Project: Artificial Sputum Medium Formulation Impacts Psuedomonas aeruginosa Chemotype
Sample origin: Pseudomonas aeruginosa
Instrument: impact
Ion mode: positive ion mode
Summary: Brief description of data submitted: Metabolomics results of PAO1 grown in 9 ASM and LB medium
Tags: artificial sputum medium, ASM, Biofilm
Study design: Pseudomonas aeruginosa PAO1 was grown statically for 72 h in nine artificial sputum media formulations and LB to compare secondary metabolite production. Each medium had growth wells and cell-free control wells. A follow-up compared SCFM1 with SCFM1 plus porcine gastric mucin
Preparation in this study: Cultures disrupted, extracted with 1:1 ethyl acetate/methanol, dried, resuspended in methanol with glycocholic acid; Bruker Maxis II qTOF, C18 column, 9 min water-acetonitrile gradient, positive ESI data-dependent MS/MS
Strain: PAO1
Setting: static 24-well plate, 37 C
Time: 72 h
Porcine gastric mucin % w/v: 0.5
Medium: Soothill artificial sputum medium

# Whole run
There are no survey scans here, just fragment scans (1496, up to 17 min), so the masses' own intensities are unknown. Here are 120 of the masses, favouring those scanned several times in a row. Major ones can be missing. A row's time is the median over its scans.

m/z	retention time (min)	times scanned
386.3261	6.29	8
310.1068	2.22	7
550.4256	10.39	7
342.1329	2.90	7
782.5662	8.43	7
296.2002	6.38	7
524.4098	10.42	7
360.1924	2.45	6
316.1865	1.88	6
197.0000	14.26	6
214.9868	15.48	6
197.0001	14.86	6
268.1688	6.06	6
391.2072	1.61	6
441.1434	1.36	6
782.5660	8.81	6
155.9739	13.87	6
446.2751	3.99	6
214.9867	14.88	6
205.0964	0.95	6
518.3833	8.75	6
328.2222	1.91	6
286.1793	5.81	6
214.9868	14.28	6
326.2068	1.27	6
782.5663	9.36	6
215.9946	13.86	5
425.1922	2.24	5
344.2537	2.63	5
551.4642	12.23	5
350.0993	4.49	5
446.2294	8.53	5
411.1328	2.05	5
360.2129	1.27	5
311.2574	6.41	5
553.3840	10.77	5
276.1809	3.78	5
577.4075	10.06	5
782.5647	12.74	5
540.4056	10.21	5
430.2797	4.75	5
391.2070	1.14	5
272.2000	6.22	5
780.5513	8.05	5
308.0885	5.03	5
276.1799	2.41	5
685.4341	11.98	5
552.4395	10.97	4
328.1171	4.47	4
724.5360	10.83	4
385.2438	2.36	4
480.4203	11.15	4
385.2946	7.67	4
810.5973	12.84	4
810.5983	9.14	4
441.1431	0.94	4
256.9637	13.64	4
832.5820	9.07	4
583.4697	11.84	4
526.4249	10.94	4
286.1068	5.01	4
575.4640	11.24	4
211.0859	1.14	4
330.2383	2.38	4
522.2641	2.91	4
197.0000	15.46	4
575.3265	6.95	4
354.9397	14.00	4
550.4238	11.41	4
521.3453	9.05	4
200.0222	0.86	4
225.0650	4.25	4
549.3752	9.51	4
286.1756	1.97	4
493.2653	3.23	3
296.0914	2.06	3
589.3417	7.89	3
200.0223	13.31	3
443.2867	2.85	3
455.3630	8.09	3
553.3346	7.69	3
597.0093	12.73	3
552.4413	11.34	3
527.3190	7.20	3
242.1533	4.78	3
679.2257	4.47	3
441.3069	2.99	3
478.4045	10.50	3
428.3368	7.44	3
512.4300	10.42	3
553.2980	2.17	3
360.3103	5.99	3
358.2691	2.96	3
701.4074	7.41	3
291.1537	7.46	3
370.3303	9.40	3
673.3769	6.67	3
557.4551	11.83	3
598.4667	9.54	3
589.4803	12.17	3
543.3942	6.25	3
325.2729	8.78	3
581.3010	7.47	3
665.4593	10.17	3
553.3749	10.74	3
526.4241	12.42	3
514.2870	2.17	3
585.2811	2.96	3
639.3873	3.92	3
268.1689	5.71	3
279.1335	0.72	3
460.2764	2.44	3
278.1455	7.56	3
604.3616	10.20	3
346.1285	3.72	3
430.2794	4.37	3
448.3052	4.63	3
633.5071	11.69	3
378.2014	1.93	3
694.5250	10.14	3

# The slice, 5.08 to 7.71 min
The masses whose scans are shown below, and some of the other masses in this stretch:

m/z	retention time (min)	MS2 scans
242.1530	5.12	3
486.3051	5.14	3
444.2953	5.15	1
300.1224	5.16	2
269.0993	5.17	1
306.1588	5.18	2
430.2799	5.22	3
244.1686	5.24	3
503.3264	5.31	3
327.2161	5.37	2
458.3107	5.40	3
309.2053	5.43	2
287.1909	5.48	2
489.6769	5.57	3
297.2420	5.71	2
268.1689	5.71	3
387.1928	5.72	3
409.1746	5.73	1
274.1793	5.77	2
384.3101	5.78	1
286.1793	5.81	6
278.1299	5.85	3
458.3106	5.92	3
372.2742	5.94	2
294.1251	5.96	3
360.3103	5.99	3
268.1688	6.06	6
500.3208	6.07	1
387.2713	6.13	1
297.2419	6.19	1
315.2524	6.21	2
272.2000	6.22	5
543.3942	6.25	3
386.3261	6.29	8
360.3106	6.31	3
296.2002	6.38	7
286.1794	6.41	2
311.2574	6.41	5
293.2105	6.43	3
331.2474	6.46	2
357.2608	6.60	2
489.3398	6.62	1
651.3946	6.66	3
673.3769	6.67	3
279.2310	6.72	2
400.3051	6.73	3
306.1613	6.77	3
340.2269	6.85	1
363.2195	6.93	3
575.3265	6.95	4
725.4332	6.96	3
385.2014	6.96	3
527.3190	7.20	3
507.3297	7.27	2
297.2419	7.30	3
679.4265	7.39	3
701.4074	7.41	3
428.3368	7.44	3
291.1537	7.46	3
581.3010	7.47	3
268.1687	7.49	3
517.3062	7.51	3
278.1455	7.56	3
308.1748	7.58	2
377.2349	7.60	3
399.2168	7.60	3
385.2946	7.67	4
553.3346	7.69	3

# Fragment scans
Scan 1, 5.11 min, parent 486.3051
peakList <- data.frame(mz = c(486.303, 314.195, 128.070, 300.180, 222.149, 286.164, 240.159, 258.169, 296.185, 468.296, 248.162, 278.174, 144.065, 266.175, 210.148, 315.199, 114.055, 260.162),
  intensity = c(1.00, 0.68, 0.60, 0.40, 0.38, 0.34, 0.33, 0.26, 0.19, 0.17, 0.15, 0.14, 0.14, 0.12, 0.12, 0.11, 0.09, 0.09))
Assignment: Mass differences fit H2O to 468.296. Ranked ion formulas (unconfirmed): C25H44NO8+ 0.89. Top candidate: [M+H]+ of C25H43NO8. If C25H44NO8+: fragments: 314.195 C16H28NO5+, 300.180 C15H26NO5+, 286.164 C14H24NO5+, 240.159 C13H22NO3+, 222.149 C13H20NO2+, 128.070 C6H10NO2+.

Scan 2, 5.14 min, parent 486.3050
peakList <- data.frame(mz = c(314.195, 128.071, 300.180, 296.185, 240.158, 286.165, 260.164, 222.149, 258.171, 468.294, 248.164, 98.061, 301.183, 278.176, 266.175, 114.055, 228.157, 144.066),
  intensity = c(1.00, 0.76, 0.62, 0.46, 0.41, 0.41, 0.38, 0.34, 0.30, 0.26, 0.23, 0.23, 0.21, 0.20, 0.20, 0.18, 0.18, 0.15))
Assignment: Mass differences fit H2O to 468.294. Small ions: 128.071 C6H10NO2+, 114.055 C5H8NO2+, 98.061 C5H8NO+. Ranked ion formulas (unconfirmed): C25H44NO8+ 0.89. Top candidate: [M+H]+ of C25H43NO8.

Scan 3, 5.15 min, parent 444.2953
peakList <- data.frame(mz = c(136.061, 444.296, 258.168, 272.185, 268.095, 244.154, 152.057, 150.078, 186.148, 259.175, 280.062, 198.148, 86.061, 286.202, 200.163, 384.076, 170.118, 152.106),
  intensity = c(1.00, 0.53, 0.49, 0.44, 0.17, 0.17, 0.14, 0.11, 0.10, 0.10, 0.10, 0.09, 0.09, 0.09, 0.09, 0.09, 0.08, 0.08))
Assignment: Small ions: 170.118 C9H16NO2+.

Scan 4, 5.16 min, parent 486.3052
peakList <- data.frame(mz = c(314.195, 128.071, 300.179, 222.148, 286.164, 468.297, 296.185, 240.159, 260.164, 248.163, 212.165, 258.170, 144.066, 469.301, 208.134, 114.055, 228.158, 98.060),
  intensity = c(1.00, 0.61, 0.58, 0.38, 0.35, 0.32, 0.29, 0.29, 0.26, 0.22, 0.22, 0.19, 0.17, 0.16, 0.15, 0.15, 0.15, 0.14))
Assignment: Mass differences fit H2O to 468.297. Ranked ion formulas (unconfirmed): C25H44NO8+ 0.86. Top candidate: [M+H]+ of C25H43NO8. If C25H44NO8+: assigned ions: 468.297 C25H42NO7+, 314.195 C16H28NO5+, 300.179 C15H26NO5+, 286.164 C14H24NO5+, 222.148 C13H20NO2+, 128.071 C6H10NO2+.

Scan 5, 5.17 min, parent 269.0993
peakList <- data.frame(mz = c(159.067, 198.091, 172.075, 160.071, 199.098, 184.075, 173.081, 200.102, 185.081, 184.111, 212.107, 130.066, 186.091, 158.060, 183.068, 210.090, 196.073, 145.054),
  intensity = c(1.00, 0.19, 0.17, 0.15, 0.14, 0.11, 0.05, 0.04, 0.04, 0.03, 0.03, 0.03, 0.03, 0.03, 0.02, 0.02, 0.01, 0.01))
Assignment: Best ion formula, uncertain: C16H14NO3+. The selected precursor is its M+1 isotope peak.

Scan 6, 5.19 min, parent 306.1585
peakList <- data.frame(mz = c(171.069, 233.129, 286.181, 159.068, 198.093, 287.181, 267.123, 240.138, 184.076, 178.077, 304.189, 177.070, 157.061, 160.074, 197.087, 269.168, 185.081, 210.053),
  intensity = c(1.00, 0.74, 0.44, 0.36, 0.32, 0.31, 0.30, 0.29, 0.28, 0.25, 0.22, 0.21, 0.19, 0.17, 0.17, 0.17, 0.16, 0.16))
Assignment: Best ion formula, uncertain: C19H20N3O+. This scan alone may not settle the call. Much of the strong signal is not assigned to this ion.

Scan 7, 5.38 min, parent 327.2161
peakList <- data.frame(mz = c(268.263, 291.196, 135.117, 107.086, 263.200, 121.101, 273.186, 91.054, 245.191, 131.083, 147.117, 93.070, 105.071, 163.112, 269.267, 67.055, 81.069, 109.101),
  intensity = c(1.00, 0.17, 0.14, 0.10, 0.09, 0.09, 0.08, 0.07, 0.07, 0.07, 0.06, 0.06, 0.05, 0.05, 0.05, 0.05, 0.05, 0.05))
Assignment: Mass differences fit 2 H2O to 291.196. Composition C18H31O5+; not identified further. This scan alone may not settle the call. Much of the strong signal is not assigned to this ion.

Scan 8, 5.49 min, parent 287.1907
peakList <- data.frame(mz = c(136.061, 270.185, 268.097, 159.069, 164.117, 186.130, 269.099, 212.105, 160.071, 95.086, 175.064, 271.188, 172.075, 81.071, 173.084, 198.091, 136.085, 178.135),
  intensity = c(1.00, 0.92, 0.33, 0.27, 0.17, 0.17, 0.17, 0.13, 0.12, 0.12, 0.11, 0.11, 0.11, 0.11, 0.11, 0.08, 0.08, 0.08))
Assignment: Small ions: 95.086 C7H11+.

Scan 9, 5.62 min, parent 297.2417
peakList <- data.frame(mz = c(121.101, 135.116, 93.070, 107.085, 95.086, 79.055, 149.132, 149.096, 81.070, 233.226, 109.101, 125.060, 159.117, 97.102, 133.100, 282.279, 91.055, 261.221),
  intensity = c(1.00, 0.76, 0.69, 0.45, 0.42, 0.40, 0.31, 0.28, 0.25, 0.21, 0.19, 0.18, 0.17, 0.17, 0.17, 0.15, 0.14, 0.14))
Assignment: Mass differences fit 2 H2O to 261.221, CH2O2 + H2O to 233.226. Peaks explained: 135.116 C10H15+, 121.101 C9H13+, 93.070 C7H9+. A weak lead: FA 18:2;O, C18H32O3, [M+H]+.

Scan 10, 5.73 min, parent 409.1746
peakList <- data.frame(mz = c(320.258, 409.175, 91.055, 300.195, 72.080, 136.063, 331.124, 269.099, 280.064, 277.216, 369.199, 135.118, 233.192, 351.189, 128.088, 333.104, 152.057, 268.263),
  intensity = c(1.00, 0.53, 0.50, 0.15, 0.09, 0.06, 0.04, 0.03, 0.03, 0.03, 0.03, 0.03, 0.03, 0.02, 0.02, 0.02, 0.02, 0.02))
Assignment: Small ions: 91.055 C7H7+, 72.080 C4H10N+.

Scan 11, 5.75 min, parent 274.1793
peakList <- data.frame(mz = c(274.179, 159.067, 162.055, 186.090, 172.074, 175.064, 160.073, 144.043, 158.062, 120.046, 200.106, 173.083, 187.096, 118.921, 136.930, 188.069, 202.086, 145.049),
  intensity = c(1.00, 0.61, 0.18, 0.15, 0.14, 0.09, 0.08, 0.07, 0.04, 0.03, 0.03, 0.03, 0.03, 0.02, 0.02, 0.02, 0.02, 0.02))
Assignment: C17H24NO2+; most likely C17H23NO2 as [M+H]+. No structure assigned. Class: Quinolines and derivatives. This scan alone may not settle the call.
Possible structures for C17H23NO2 [M+H]+ (probability): 39% 2-n-octyl-4-hydroxyquinoline N-oxide, CCCCCCCCc1cc(O)c2ccccc2[n+]1[O-] | 4% 2-(8-hydroxyoctyl)-1H-quinolin-4-one, O=c1cc(CCCCCCCCO)[nH]c2ccccc12 | 3% 2-heptyl-1-methoxy-4(1H)-quinolinone, CCCCCCCc1cc(=O)c2ccccc2n1OC | 54% not listed

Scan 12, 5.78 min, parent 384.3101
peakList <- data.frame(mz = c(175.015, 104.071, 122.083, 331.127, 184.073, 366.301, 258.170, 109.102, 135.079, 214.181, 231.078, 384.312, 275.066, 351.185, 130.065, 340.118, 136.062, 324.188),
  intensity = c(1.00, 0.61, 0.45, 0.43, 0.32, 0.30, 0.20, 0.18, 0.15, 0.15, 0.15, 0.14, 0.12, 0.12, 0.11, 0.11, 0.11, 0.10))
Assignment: Mass differences fit H2O to 366.301. Small ions: 130.065 C9H8N+.

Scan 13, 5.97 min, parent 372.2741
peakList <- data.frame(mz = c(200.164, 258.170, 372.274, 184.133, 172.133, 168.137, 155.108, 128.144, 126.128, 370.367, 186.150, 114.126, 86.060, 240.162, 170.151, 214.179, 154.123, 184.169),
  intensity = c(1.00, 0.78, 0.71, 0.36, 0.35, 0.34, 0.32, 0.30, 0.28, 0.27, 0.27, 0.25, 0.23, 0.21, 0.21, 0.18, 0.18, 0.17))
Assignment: Best ion formula, uncertain: C20H38NO5+. This scan alone may not settle the call.

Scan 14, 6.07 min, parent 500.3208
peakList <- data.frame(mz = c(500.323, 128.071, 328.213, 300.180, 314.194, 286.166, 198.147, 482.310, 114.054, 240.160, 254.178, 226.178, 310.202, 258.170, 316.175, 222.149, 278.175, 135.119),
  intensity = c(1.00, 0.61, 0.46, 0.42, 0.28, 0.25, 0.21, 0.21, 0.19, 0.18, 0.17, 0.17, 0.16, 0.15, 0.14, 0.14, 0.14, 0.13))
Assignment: Mass differences fit H2O to 482.310. Small ions: 128.071 C6H10NO2+, 114.054 C5H8NO2+.

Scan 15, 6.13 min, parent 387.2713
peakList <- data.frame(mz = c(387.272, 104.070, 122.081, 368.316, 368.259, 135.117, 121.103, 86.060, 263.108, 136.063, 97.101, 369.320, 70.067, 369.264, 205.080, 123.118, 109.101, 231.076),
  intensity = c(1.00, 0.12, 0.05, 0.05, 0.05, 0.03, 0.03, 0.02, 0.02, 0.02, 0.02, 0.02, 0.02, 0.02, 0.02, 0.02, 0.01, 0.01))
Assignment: Small ions: 135.117 C10H15+, 122.081 C4H12NO3+, 104.070 C4H10NO2+, 97.101 C7H13+, 86.060 C4H8NO+.

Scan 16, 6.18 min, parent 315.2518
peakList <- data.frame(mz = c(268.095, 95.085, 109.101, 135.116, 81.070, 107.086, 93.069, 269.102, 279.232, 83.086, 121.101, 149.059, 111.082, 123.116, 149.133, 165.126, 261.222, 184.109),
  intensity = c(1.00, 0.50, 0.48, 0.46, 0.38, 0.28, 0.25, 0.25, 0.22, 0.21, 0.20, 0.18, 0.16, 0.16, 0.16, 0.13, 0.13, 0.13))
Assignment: Mass differences fit 2 H2O to 279.232. C18H35O4+; most likely C18H34O4 as [M+H]+. No structure assigned.

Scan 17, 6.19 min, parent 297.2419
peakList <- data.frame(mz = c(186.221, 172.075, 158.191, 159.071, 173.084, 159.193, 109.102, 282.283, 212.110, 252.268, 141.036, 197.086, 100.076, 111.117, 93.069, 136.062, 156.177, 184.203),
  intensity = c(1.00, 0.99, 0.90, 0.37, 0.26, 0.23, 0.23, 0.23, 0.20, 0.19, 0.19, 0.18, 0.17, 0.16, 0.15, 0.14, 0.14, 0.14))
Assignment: Best ion formula, uncertain: C18H33O3+. Much of the strong signal is not assigned to this ion.

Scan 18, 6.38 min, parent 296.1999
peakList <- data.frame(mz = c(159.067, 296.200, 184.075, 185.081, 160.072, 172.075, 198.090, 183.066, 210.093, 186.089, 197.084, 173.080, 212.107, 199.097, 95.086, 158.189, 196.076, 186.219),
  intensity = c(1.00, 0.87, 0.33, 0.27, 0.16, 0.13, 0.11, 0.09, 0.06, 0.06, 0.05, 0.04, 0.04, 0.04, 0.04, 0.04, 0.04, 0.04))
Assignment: Ranked ion formulas (unconfirmed): C20H26NO+ 0.82. Top candidate: [M+H]+ of C20H25NO.

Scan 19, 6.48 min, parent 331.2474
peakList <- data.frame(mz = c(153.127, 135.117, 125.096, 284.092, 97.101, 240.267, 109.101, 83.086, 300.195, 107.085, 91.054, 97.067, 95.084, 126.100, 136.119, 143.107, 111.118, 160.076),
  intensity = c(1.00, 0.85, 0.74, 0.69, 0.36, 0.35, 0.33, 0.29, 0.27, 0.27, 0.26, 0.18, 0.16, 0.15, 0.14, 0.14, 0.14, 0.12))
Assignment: Peaks explained: 153.127 C10H17O+, 135.117 C10H15+, 125.096 C8H13O+, 109.101 C8H13+, 97.101 C7H13+, 83.086 C6H11+. Best ion formula, uncertain: C18H35O5+.

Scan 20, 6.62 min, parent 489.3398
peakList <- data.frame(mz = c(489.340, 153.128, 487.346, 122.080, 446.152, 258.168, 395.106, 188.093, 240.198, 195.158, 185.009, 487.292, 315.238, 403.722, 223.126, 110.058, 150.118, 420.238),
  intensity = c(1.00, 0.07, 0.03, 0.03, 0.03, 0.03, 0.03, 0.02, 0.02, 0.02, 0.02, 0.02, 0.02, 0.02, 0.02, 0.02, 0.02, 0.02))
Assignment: Small ions: 153.128 C10H17O+, 122.080 C4H12NO3+.

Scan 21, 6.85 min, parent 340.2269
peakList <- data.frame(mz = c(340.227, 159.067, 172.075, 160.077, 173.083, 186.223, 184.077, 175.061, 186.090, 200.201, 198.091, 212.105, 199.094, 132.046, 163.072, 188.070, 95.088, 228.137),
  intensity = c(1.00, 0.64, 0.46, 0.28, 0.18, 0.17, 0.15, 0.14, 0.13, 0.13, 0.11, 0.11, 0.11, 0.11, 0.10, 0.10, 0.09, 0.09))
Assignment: C22H30NO2+; most likely C22H29NO2 as [M+H]+. No structure assigned. Class: Quinolines and derivatives.
Possible structures for C22H29NO2 [M+H]+ (probability): 11% CCCCCC=CCC=CCCCc1cc(O)c2ccccc2[n+]1[O-] (in silico) | 89% not listed

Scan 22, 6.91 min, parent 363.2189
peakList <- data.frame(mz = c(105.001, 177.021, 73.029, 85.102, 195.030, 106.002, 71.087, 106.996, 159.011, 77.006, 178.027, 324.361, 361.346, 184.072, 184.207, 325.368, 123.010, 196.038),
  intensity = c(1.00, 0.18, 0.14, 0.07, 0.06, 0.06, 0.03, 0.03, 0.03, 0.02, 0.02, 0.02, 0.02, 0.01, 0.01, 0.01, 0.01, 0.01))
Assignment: Small ions: 85.102 C6H13+, 73.029 C3H5O2+.

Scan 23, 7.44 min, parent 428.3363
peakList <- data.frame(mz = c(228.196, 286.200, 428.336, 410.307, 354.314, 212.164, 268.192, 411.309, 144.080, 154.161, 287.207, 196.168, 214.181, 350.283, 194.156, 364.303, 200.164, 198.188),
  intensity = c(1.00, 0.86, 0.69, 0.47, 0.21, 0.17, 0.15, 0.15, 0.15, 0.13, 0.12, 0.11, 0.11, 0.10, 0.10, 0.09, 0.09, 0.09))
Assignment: Small ions: 144.080 C10H10N+.

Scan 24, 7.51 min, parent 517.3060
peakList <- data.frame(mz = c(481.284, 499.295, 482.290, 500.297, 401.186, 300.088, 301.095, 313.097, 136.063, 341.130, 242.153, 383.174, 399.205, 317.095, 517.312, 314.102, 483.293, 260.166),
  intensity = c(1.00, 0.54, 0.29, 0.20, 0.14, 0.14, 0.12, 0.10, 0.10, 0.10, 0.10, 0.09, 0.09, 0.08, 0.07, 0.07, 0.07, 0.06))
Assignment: Mass differences fit H2O to 499.295, 2 H2O to 481.284.

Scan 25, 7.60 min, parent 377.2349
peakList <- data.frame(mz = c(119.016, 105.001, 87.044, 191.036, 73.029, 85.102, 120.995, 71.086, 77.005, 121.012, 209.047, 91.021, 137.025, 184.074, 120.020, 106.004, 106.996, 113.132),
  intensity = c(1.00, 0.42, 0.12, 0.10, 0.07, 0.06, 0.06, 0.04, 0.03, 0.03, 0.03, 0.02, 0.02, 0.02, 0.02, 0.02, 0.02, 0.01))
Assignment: Assigned product ions: 191.036 C7H11O4S+, 119.016 C4H7O2S+, 105.001 C3H5O2S+, 87.044 C4H7O2+. C19H37O5S+; most likely C19H36O5S as [M+H]+. No structure assigned. Class: Carboxylic acids and derivatives.

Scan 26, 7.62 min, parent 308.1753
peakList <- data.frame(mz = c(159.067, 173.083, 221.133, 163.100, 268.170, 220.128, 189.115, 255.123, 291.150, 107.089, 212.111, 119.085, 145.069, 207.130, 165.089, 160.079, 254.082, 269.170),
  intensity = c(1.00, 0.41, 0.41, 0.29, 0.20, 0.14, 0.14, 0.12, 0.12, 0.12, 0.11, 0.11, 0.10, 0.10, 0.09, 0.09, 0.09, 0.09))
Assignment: Best ion formula, uncertain: C19H22N3O+.
Possible structures for C19H21N3O [M+H]+ (probability): 9% Cc1ccc(N=NC=C2N(C)c3c(O)cccc3C2(C)C)cc1 (in silico) | 4% C#Cc1cc(CC)c(O)c(N(C)Cn2[nH]c3cc(C)ccc32)c1 | 3% Cc1ccc(N=NC=C2N(C)c3ccccc3C2(C)CO)cc1 (in silico) | 84% not listed

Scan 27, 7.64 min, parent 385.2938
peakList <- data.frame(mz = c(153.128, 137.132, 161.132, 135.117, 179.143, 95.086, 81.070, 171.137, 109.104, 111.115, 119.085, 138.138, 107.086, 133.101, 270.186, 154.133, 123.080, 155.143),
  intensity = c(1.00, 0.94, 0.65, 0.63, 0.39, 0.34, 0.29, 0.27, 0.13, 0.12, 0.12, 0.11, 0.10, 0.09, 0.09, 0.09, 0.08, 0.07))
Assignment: Best ion formula, uncertain: C22H41O5+.

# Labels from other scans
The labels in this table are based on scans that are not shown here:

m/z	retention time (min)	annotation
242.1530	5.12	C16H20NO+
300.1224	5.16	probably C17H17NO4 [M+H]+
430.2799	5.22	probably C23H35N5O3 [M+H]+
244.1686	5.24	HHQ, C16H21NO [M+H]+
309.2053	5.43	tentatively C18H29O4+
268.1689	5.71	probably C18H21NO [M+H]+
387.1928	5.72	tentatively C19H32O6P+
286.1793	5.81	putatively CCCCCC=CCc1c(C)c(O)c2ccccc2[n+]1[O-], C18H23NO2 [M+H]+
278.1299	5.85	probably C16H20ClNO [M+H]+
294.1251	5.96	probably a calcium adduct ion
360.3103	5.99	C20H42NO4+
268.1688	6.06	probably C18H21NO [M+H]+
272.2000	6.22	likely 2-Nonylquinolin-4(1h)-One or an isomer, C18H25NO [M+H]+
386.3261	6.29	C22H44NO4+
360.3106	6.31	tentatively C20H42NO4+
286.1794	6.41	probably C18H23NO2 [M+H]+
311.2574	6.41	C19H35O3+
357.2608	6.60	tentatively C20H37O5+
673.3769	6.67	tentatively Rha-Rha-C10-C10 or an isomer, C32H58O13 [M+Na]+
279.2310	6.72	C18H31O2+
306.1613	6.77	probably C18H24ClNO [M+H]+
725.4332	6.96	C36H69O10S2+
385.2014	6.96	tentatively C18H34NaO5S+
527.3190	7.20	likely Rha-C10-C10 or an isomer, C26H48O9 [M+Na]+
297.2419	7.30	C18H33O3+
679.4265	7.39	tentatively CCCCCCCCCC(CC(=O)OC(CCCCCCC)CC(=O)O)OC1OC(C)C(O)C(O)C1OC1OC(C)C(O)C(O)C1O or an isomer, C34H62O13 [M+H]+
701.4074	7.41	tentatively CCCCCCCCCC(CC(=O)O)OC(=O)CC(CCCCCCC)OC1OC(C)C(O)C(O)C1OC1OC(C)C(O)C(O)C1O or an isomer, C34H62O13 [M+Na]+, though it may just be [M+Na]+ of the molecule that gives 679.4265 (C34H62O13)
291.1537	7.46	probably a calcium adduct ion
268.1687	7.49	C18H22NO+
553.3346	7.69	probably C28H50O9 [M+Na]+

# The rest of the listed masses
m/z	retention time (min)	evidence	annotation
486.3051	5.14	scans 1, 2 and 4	no label
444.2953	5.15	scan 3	no label
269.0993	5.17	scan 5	perhaps an isotope peak of C16H14NO3+
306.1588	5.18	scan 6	tentatively C19H20N3O+ (the spectrum may be mixed)
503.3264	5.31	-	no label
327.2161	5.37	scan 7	probably C18H31O5+ (the spectrum may be mixed)
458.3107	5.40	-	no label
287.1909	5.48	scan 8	no label
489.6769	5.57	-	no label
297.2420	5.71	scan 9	tentatively FA 18:2;O, C18H32O3 [M+H]+
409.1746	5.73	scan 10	no label
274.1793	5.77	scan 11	probably C17H23NO2 [M+H]+
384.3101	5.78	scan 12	no label
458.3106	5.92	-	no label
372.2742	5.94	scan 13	tentatively C20H38NO5+
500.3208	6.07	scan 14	no label
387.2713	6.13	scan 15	no label
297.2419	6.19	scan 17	tentatively C18H33O3+ (the spectrum may be mixed)
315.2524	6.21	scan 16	probably C18H34O4 [M+H]+
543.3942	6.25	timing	probably [2M+H]+ of the molecule that gives 272.2000 (likely 2-Nonylquinolin-4(1h)-One or an isomer)
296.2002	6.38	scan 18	no label
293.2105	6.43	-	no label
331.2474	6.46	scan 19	tentatively C18H35O5+
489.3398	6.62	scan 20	no label
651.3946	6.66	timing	probably [M+H]+ of the molecule that gives 673.3769 (tentatively Rha-Rha-C10-C10 or an isomer)
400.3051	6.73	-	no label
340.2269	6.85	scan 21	probably C22H29NO2 [M+H]+
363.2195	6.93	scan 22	no label
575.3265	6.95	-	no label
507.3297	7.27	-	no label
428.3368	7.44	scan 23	no label
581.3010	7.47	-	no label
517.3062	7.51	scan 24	no label
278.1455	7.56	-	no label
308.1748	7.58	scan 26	tentatively C19H22N3O+
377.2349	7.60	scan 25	probably C19H36O5S [M+H]+
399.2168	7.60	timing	probably [M+Na]+ of the molecule that gives 377.2349 (C19H36O5S)
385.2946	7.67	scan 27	tentatively C22H41O5+

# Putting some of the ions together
- At 6.22 min, 2 masses probably come from one molecule, likely 2-Nonylquinolin-4(1h)-One or an isomer (C18H25NO): 272.2000 [M+H]+ and 543.3942 [2M+H]+.
- At 6.67 min, 2 masses probably come from one molecule, tentatively Rha-Rha-C10-C10 or an isomer (C32H58O13): 673.3769 [M+Na]+ and 651.3946 [M+H]+.
- At 7.60 min, 2 masses probably come from one molecule, C19H36O5S: 377.2349 [M+H]+ and 399.2168 [M+Na]+.